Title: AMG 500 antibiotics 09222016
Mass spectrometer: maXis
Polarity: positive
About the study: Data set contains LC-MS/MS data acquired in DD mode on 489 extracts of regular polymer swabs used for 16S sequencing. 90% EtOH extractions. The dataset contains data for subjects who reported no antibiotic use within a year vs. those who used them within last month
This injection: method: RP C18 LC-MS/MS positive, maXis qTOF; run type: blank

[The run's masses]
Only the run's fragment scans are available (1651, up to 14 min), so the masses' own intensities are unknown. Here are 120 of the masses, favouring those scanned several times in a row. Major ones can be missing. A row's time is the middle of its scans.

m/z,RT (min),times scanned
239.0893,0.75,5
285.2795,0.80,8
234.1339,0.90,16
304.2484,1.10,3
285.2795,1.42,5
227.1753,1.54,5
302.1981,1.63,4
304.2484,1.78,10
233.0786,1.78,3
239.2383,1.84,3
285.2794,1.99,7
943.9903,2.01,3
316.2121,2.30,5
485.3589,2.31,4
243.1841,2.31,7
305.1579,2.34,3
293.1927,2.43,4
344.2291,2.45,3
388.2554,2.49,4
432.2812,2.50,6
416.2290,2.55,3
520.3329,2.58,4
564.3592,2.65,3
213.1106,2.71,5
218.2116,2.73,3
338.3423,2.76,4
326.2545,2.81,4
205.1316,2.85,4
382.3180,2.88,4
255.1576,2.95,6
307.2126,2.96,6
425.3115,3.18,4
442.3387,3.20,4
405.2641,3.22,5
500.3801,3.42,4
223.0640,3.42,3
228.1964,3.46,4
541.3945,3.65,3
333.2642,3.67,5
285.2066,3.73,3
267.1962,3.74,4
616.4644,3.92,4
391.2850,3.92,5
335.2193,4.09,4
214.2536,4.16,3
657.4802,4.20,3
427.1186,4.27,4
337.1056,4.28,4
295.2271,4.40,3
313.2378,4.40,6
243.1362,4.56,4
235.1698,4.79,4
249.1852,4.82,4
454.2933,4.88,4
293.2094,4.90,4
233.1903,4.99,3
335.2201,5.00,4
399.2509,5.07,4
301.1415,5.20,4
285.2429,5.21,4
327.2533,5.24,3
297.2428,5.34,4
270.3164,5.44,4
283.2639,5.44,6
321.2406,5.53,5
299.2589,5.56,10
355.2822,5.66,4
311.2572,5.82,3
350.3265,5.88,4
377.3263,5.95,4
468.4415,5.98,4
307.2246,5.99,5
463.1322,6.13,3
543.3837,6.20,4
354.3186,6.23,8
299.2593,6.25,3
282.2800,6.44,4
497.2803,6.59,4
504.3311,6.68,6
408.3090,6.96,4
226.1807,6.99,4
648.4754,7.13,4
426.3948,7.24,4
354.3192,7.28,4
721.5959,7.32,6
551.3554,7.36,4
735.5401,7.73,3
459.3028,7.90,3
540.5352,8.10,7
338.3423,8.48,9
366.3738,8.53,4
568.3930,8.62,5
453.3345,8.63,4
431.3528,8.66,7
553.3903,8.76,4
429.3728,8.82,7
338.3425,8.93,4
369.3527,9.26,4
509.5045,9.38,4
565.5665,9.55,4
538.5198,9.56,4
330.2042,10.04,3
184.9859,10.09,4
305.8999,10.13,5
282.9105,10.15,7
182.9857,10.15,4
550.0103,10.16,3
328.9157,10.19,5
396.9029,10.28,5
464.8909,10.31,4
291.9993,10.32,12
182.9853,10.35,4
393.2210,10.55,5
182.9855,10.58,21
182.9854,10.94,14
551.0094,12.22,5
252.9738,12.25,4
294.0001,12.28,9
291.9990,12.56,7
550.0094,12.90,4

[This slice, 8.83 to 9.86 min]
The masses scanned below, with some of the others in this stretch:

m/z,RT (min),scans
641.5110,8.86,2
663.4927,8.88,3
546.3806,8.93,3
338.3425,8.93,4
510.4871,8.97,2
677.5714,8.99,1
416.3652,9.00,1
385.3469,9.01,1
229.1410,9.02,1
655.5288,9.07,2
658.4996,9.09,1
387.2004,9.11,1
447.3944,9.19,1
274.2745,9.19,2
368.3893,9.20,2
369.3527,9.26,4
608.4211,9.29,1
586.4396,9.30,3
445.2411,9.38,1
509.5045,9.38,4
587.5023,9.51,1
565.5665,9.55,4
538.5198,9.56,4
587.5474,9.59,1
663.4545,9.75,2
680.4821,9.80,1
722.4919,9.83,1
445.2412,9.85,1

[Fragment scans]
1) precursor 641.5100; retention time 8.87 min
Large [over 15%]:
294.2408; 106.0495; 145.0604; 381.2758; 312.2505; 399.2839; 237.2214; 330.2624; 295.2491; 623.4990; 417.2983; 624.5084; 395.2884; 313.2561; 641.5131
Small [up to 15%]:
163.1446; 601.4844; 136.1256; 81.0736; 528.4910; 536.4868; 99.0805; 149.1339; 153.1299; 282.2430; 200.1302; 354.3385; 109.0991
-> Tentative composition C36H69N2O7+. Confidence 0.90. Class: Carboxylic acids and derivatives.
Annotated peaks:
- 99.0805 = C6H11O+
- 106.0495 = C3H8NO3+
- 145.0604 = C5H9N2O3+
- 163.1446 = C7H19N2O2+
- 237.2214 = C16H29O+
- 282.2430 = C17H32NO2+
- 294.2408 = C18H32NO2+
- 330.2624 = C18H36NO4+
- 354.3385 = C22H44NO2+
- 381.2758 = C21H37N2O4+
- 395.2884 = C22H39N2O4+
- 399.2839 = C21H39N2O5+
- 417.2983 = C21H41N2O6+
- 623.4990 = C36H67N2O6+
- 624.5084 = C36H68N2O6+•
- 641.5131 = C36H69N2O7+ precursor
Chance of each structure for C36H68N2O7 [M+H]+:
- 32% CC(C)CCCCCCCCCCCC(=O)OC(CCCCCCCCCCC(C)C)CC(=O)NCC(=O)NC(CO)C(=O)O
- 13% Topostin D (D640), CCCCCCCCCCCCCC(CC(=O)NCC(=O)NC(CO)C(=O)O)OC(=O)CCCCCCCCCCCC(C)C
- 8% NAGlySer 15:0/16:0, CCCCCCCCCCCCCCC(=O)OC(CCCCCCCC)CCCCCCC(=O)NCC(=O)NC(CO)C(=O)O
- 4% CCCCCCCCCCCCCC(=O)OC(CCCCCCCC)CCCCCCCC(=O)NCC(=O)NC(CO)C(=O)O
- 43% something else

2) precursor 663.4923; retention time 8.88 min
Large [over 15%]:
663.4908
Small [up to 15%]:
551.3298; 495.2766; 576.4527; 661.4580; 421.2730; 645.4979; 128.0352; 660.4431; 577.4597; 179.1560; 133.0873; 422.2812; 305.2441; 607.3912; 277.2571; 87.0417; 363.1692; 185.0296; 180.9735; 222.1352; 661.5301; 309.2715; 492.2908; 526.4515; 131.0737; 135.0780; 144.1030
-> Tentative composition C36H68N2NaO7+. Another ion of the same compound would help confirm this.

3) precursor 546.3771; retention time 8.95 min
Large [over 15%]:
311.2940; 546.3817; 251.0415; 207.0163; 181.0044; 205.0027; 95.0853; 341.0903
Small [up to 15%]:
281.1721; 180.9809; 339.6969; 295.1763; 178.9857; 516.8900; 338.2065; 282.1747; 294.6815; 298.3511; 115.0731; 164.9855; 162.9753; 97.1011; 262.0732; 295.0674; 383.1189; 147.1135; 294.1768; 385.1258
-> By mass alone: 97.1011 C7H13+, 95.0853 C7H11+.

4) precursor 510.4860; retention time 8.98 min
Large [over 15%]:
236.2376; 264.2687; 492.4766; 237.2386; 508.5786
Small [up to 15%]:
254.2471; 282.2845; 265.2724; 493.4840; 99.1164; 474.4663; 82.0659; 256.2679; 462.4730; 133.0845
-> C32H64NO3+; most likely C32H63NO3 as [M+H]+. No structure assigned. Confidence 0.94. Class: Sphingolipids.
Annotated peaks:
- 82.0659 = C5H8N+
- 99.1164 = C7H15+
- 236.2376 = C16H30N+
- 254.2471 = C16H32NO+
- 264.2687 = C18H34N+
- 474.4663 = C32H60NO+
- 492.4766 = C32H62NO2+

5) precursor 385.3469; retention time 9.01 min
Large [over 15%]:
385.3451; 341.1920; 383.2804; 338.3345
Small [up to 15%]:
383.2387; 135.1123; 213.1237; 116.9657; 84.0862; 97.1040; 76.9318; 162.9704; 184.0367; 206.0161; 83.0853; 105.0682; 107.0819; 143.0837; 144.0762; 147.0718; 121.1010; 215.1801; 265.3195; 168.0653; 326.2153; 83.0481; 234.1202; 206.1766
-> Tentative composition C27H45O+. Much of the strong signal is not assigned to this ion.

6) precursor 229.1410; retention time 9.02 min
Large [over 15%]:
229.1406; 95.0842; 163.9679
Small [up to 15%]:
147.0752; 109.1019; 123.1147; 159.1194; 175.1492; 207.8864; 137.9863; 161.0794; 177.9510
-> Neutral losses: C5H8 to 161.0794.

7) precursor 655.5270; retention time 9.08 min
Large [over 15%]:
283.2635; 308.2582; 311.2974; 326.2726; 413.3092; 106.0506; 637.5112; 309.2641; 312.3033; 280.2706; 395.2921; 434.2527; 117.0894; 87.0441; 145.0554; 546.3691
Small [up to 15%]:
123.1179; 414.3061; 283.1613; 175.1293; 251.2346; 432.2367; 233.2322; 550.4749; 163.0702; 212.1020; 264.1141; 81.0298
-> C37H71N2O7+; most likely C37H70N2O7 as [M+H]+. No structure assigned. Confidence 0.77.
Annotated peaks:
- 87.0441 = C4H7O2+
- 106.0506 = C3H8NO3+
- 163.0702 = C5H11N2O4+
- 283.2635 = C18H35O2+
- 308.2582 = C19H34NO2+
- 326.2726 = C22H34N2+•
- 395.2921 = C22H39N2O4+
- 637.5112 = C37H69N2O6+
Chance of each structure for C37H70N2O7 [M+H]+:
- 38% CC(C)CCCCCCCCCCCC(=O)OC(CCCCCCCCCCCC(C)C)CC(=O)NCC(=O)NC(CO)C(=O)O
- 7% NAGlySer 15:0/17:0, CCCCCCCCCCCCCCC(=O)OC(CCCCCCCC)CCCCCCCC(=O)NCC(=O)NC(CO)C(=O)O
- 6% CCCCCCCCCCCCCCCC(=O)OC(CCCCCCCCCCCCCC)C(=O)NCC(=O)NC(CO)C(=O)O
- 5% CCCC(C)CCCCCCCCCC(CC(=O)NCC(=O)NC(CO)C(=O)O)OC(=O)CCCCCCCCCCCC(C)C
- 44% something else

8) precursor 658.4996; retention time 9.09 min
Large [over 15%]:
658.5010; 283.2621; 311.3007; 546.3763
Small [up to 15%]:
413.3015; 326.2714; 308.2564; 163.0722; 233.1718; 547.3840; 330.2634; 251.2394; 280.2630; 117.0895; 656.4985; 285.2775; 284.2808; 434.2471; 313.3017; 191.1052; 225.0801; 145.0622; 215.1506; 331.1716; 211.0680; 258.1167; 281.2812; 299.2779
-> No confident match or formula.

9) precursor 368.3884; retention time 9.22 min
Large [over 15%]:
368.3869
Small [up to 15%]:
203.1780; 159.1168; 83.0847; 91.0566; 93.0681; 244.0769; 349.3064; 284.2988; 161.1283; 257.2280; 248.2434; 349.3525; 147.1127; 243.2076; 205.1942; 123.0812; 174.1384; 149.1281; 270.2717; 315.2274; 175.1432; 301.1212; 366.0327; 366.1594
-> Tentative composition C24H50NO+. The call may need more than this one scan.

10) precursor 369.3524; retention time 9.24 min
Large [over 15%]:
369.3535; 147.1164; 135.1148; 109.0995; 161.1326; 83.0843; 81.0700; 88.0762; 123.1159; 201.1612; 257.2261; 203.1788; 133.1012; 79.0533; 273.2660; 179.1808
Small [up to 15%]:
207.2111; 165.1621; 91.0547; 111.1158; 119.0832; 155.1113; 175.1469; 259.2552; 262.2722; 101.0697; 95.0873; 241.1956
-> The ion is C27H45+. A better scan would help confirm this.

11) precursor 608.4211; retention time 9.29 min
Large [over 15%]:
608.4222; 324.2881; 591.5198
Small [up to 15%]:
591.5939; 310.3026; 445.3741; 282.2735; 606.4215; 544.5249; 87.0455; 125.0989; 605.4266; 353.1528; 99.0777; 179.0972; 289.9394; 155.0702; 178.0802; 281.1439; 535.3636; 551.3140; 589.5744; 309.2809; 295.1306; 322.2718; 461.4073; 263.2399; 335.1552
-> Tentative composition C36H60NNaO3P+. Another ion of the same compound would help confirm this.

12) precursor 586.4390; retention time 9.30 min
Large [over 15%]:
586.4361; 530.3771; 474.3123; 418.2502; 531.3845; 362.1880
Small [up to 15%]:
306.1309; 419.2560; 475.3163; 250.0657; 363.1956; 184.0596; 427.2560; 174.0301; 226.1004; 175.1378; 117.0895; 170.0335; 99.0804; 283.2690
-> C36H61NO3P+; most likely C36H60NO3P as [M+H]+. No structure assigned. Confidence 0.79. Class: Benzene and substituted derivatives.
Annotated peaks:
- 362.1880 = C20H29NO3P+
- 418.2502 = C24H37NO3P+
- 474.3123 = C28H45NO3P+
- 530.3771 = C32H53NO3P+
- 531.3845 = C32H54NO3P+•
- 586.4361 = C36H61NO3P+ precursor
Chance of each structure for C36H60NO3P [M+H]+:
- 11% CCCCN(CCCC)P(=O)(Oc1ccc(C(C)(C)C)cc1C(C)(C)C)Oc1ccc(C(C)(C)C)cc1C(C)(C)C (in silico)
- 3% CC(C)(C)c1cc(C(C)(C)C)c(OP(N)(=O)Oc2c(C(C)(C)C)cc(C(C)(C)C)cc2C(C)(C)C)c(C(C)(C)C)c1 (in silico)
- 86% something else

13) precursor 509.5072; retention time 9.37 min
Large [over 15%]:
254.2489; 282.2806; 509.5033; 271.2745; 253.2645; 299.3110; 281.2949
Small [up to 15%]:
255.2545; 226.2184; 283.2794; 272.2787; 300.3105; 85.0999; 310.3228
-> C32H65N2O2+; most likely C32H64N2O2 as [M+H]+. No structure assigned. Confidence 0.92. Class: Fatty Acyls.
Annotated peaks:
- 253.2645 = C16H33N2+
- 254.2489 = C16H32NO+
- 271.2745 = C16H35N2O+
- 281.2949 = C18H37N2+
- 282.2806 = C18H36NO+
- 509.5033 = C32H65N2O2+ precursor
Chance of each structure for C32H64N2O2 [M+H]+:
- 50% N-[2-(tetradecanoylamino)ethyl]hexadecanamide, CCCCCCCCCCCCCCCC(=O)NCCNC(=O)CCCCCCCCCCCCC
- 50% something else

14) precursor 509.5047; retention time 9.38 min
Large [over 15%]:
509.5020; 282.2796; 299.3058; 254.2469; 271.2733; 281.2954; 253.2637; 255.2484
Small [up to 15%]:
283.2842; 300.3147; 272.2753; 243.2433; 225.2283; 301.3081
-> C32H65N2O2+; most likely C32H64N2O2 as [M+H]+. No structure assigned. Confidence 0.92. Class: Fatty Acyls.
Annotated peaks:
- 243.2433 = C14H31N2O+
- 253.2637 = C16H33N2+
- 254.2469 = C16H32NO+
- 271.2733 = C16H35N2O+
- 281.2954 = C18H37N2+
- 282.2796 = C18H36NO+
- 299.3058 = C18H39N2O+
- 509.5020 = C32H65N2O2+ precursor
Chance of each structure for C32H64N2O2 [M+H]+:
- 50% N-[2-(tetradecanoylamino)ethyl]hexadecanamide, CCCCCCCCCCCCCCCC(=O)NCCNC(=O)CCCCCCCCCCCCC
- 50% something else

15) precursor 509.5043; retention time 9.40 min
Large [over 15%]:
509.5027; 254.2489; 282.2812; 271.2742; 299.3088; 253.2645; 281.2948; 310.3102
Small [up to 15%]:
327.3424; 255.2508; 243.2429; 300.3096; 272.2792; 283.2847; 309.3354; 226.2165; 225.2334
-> C32H65N2O2+; most likely C32H64N2O2 as [M+H]+. No structure assigned. Confidence 0.93. Class: Fatty Acyls.
Annotated peaks:
- 225.2334 = C14H29N2+
- 226.2165 = C14H28NO+
- 243.2429 = C14H31N2O+
- 253.2645 = C16H33N2+
- 254.2489 = C16H32NO+
- 271.2742 = C16H35N2O+
- 281.2948 = C18H37N2+
- 310.3102 = C20H40NO+
- 509.5027 = C32H65N2O2+ precursor
Chance of each structure for C32H64N2O2 [M+H]+:
- 50% N-[2-(tetradecanoylamino)ethyl]hexadecanamide, CCCCCCCCCCCCCCCC(=O)NCCNC(=O)CCCCCCCCCCCCC
- 50% something else

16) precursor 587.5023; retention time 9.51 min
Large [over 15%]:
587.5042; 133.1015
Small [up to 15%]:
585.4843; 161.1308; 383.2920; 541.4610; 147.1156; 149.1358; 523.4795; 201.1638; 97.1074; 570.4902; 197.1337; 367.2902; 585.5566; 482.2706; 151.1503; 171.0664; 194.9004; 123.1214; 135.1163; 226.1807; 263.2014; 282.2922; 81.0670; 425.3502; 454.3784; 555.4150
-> Tentative composition C38H67O4+.

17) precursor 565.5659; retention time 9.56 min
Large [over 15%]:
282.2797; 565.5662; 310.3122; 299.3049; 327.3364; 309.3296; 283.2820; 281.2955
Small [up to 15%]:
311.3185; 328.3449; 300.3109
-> Likely N-[2-(hexadecanoylamino)ethyl]octadecanamide, CCCCCCCCCCCCCCCCCC(=O)NCCNC(=O)CCCCCCCCCCCCCCC or a close isomer (C36H72N2O2, [M+H]+). Confidence 0.72.
Annotated peaks:
- 281.2955 = C18H37N2+
- 282.2797 = C18H36NO+
- 299.3049 = C18H39N2O+
- 310.3122 = C20H40NO+
- 327.3364 = C20H43N2O+
- 565.5662 = C36H73N2O2+ precursor

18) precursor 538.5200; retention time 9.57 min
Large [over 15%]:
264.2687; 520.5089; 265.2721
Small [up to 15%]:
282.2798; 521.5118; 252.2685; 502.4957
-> Fragments are those of a ceramide. Mass fits Cer 18:1;O2/16:0, C34H67NO3, as [M+H]+.
Annotated peaks:
- 252.2685 = C17H34N+
- 264.2687 = C18H34N+
- 282.2798 = C18H36NO+
- 502.4957 = C34H64NO+
- 520.5089 = C34H66NO2+

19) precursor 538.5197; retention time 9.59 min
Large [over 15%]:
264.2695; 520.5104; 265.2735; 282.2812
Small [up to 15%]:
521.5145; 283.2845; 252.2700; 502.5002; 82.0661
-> [M+H]+ of Cer 18:1;O2/16:0, C34H67NO3 (rule-based lipid annotation).
Annotated peaks:
- 82.0661 = C5H8N+
- 252.2700 = C17H34N+
- 264.2695 = C18H34N+
- 502.5002 = C34H64NO+
- 520.5104 = C34H66NO2+

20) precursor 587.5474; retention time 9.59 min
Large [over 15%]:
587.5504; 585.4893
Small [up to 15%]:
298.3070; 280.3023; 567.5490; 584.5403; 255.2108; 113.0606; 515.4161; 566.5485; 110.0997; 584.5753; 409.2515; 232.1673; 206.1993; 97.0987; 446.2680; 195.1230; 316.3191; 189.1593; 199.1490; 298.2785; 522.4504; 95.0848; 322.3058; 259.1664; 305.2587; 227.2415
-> Comes out with scan 17, and the two masses fit one molecule, C36H72N2O2, as [M+H]+ there and [M+Na]+ here. The ion is then C36H72N2NaO2+.

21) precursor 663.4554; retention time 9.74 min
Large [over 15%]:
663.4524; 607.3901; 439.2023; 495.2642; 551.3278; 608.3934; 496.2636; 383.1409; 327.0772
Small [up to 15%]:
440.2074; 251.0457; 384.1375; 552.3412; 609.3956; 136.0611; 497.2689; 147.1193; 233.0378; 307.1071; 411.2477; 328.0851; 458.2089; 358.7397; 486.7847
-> The ion is C42H64O4P+. Confidence 0.96. Class: Organic phosphoric acids and derivatives.
Annotated peaks:
- 251.0457 = C12H12O4P+
- 327.0772 = C18H16O4P+
- 383.1409 = C22H24O4P+
- 439.2023 = C26H32O4P+
- 495.2642 = C30H40O4P+
- 551.3278 = C34H48O4P+
- 607.3901 = C38H56O4P+
- 663.4524 = C42H64O4P+ precursor

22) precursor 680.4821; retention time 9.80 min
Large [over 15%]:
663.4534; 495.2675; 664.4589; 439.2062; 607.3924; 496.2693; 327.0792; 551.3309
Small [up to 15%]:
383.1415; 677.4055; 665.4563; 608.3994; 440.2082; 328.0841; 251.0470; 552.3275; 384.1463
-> Likely Tris(2,4-di-tert-butylphenyl)phosphate, CC(C)(C)c1ccc(OP(=O)(Oc2ccc(C(C)(C)C)cc2C(C)(C)C)Oc2ccc(C(C)(C)C)cc2C(C)(C)C)c(C(C)(C)C)c1 or a close isomer (C42H63O4P, [M+NH4]+). Confidence 0.83. Class: Organic phosphoric acids and derivatives.
Annotated peaks:
- 251.0470 = C12H12O4P+
- 383.1415 = C22H24O4P+
- 495.2675 = C30H40O4P+
- 551.3309 = C34H48O4P+
- 607.3924 = C38H56O4P+
- 663.4534 = C42H64O4P+
- 665.4563 = C41H64NO4P+•
Chance of each structure for C42H63O4P [M+NH4]+:
- 38% Tris(2,4-di-tert-butylphenyl)phosphate, CC(C)(C)c1ccc(OP(=O)(Oc2ccc(C(C)(C)C)cc2C(C)(C)C)Oc2ccc(C(C)(C)C)cc2C(C)(C)C)c(C(C)(C)C)c1
- 62% something else

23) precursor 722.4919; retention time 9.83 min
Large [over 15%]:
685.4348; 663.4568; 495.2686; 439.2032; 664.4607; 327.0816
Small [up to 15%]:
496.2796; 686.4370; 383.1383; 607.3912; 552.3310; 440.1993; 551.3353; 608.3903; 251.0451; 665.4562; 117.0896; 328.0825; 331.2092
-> Tentative composition C44H69NO5P+. Confidence 0.58.
Annotated peaks:
- 251.0451 = C12H12O4P+
- 383.1383 = C22H24O4P+
- 439.2032 = C26H32O4P+
- 440.1993 = C25H31NO4P+
- 495.2686 = C30H40O4P+
- 607.3912 = C38H56O4P+
- 663.4568 = C42H64O4P+

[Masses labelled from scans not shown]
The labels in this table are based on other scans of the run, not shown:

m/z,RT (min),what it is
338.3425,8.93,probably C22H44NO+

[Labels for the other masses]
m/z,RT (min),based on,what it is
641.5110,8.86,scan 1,tentatively C36H69N2O7+
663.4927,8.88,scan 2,tentatively C36H68N2NaO7+
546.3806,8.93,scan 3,no label
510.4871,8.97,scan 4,probably C32H63NO3 [M+H]+
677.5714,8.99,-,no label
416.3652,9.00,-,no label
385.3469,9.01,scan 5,tentatively C27H45O+ (the spectrum may be mixed)
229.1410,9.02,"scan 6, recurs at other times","no label (perhaps background, or a peak's tail)"
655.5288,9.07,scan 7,probably C37H70N2O7 [M+H]+
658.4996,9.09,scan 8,no label
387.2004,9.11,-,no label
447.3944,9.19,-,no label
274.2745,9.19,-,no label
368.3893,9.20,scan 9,tentatively C24H50NO+
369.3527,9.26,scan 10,probably C27H45+
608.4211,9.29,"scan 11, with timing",probably [M+Na]+ of the molecule that gives 586.4396 (C36H60NO3P)
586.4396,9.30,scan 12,probably C36H60NO3P [M+H]+
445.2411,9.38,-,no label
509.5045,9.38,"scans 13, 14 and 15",probably C32H64N2O2 [M+H]+
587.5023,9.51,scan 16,tentatively C38H67O4+
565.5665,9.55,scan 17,"likely N-[2-(hexadecanoylamino)ethyl]octadecanamide or an isomer, C36H72N2O2 [M+H]+, usually a lab contaminant"
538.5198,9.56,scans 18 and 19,"Cer 18:1;O2/16:0, C34H67NO3 [M+H]+"
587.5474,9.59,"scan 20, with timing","probably [M+Na]+ of the molecule that gives 565.5665 (likely N-[2-(hexadecanoylamino)ethyl]octadecanamide or an isomer), usually a lab contaminant"
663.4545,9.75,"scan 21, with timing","probably [M+H]+ of the molecule that gives 680.4821 (likely Tris(2,4-di-tert-butylphenyl)phosphate or an isomer), usually a lab contaminant"
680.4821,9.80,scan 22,"likely Tris(2,4-di-tert-butylphenyl)phosphate or an isomer, C42H63O4P [M+NH4]+, usually a lab contaminant"
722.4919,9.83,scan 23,tentatively C44H69NO5P+
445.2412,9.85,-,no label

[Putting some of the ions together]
- At 9.30 min, 2 masses probably come from one molecule, C36H60NO3P: 586.4396 [M+H]+ and 608.4211 [M+Na]+.
- At 9.55 min, 2 masses probably come from one molecule, likely N-[2-(hexadecanoylamino)ethyl]octadecanamide or an isomer (C36H72N2O2), usually a lab contaminant: 565.5665 [M+H]+ and 587.5474 [M+Na]+.
- At 9.80 min, 2 masses probably come from one molecule, likely Tris(2,4-di-tert-butylphenyl)phosphate or an isomer (C42H63O4P), usually a lab contaminant: 680.4821 [M+NH4]+ and 663.4545 [M+H]+.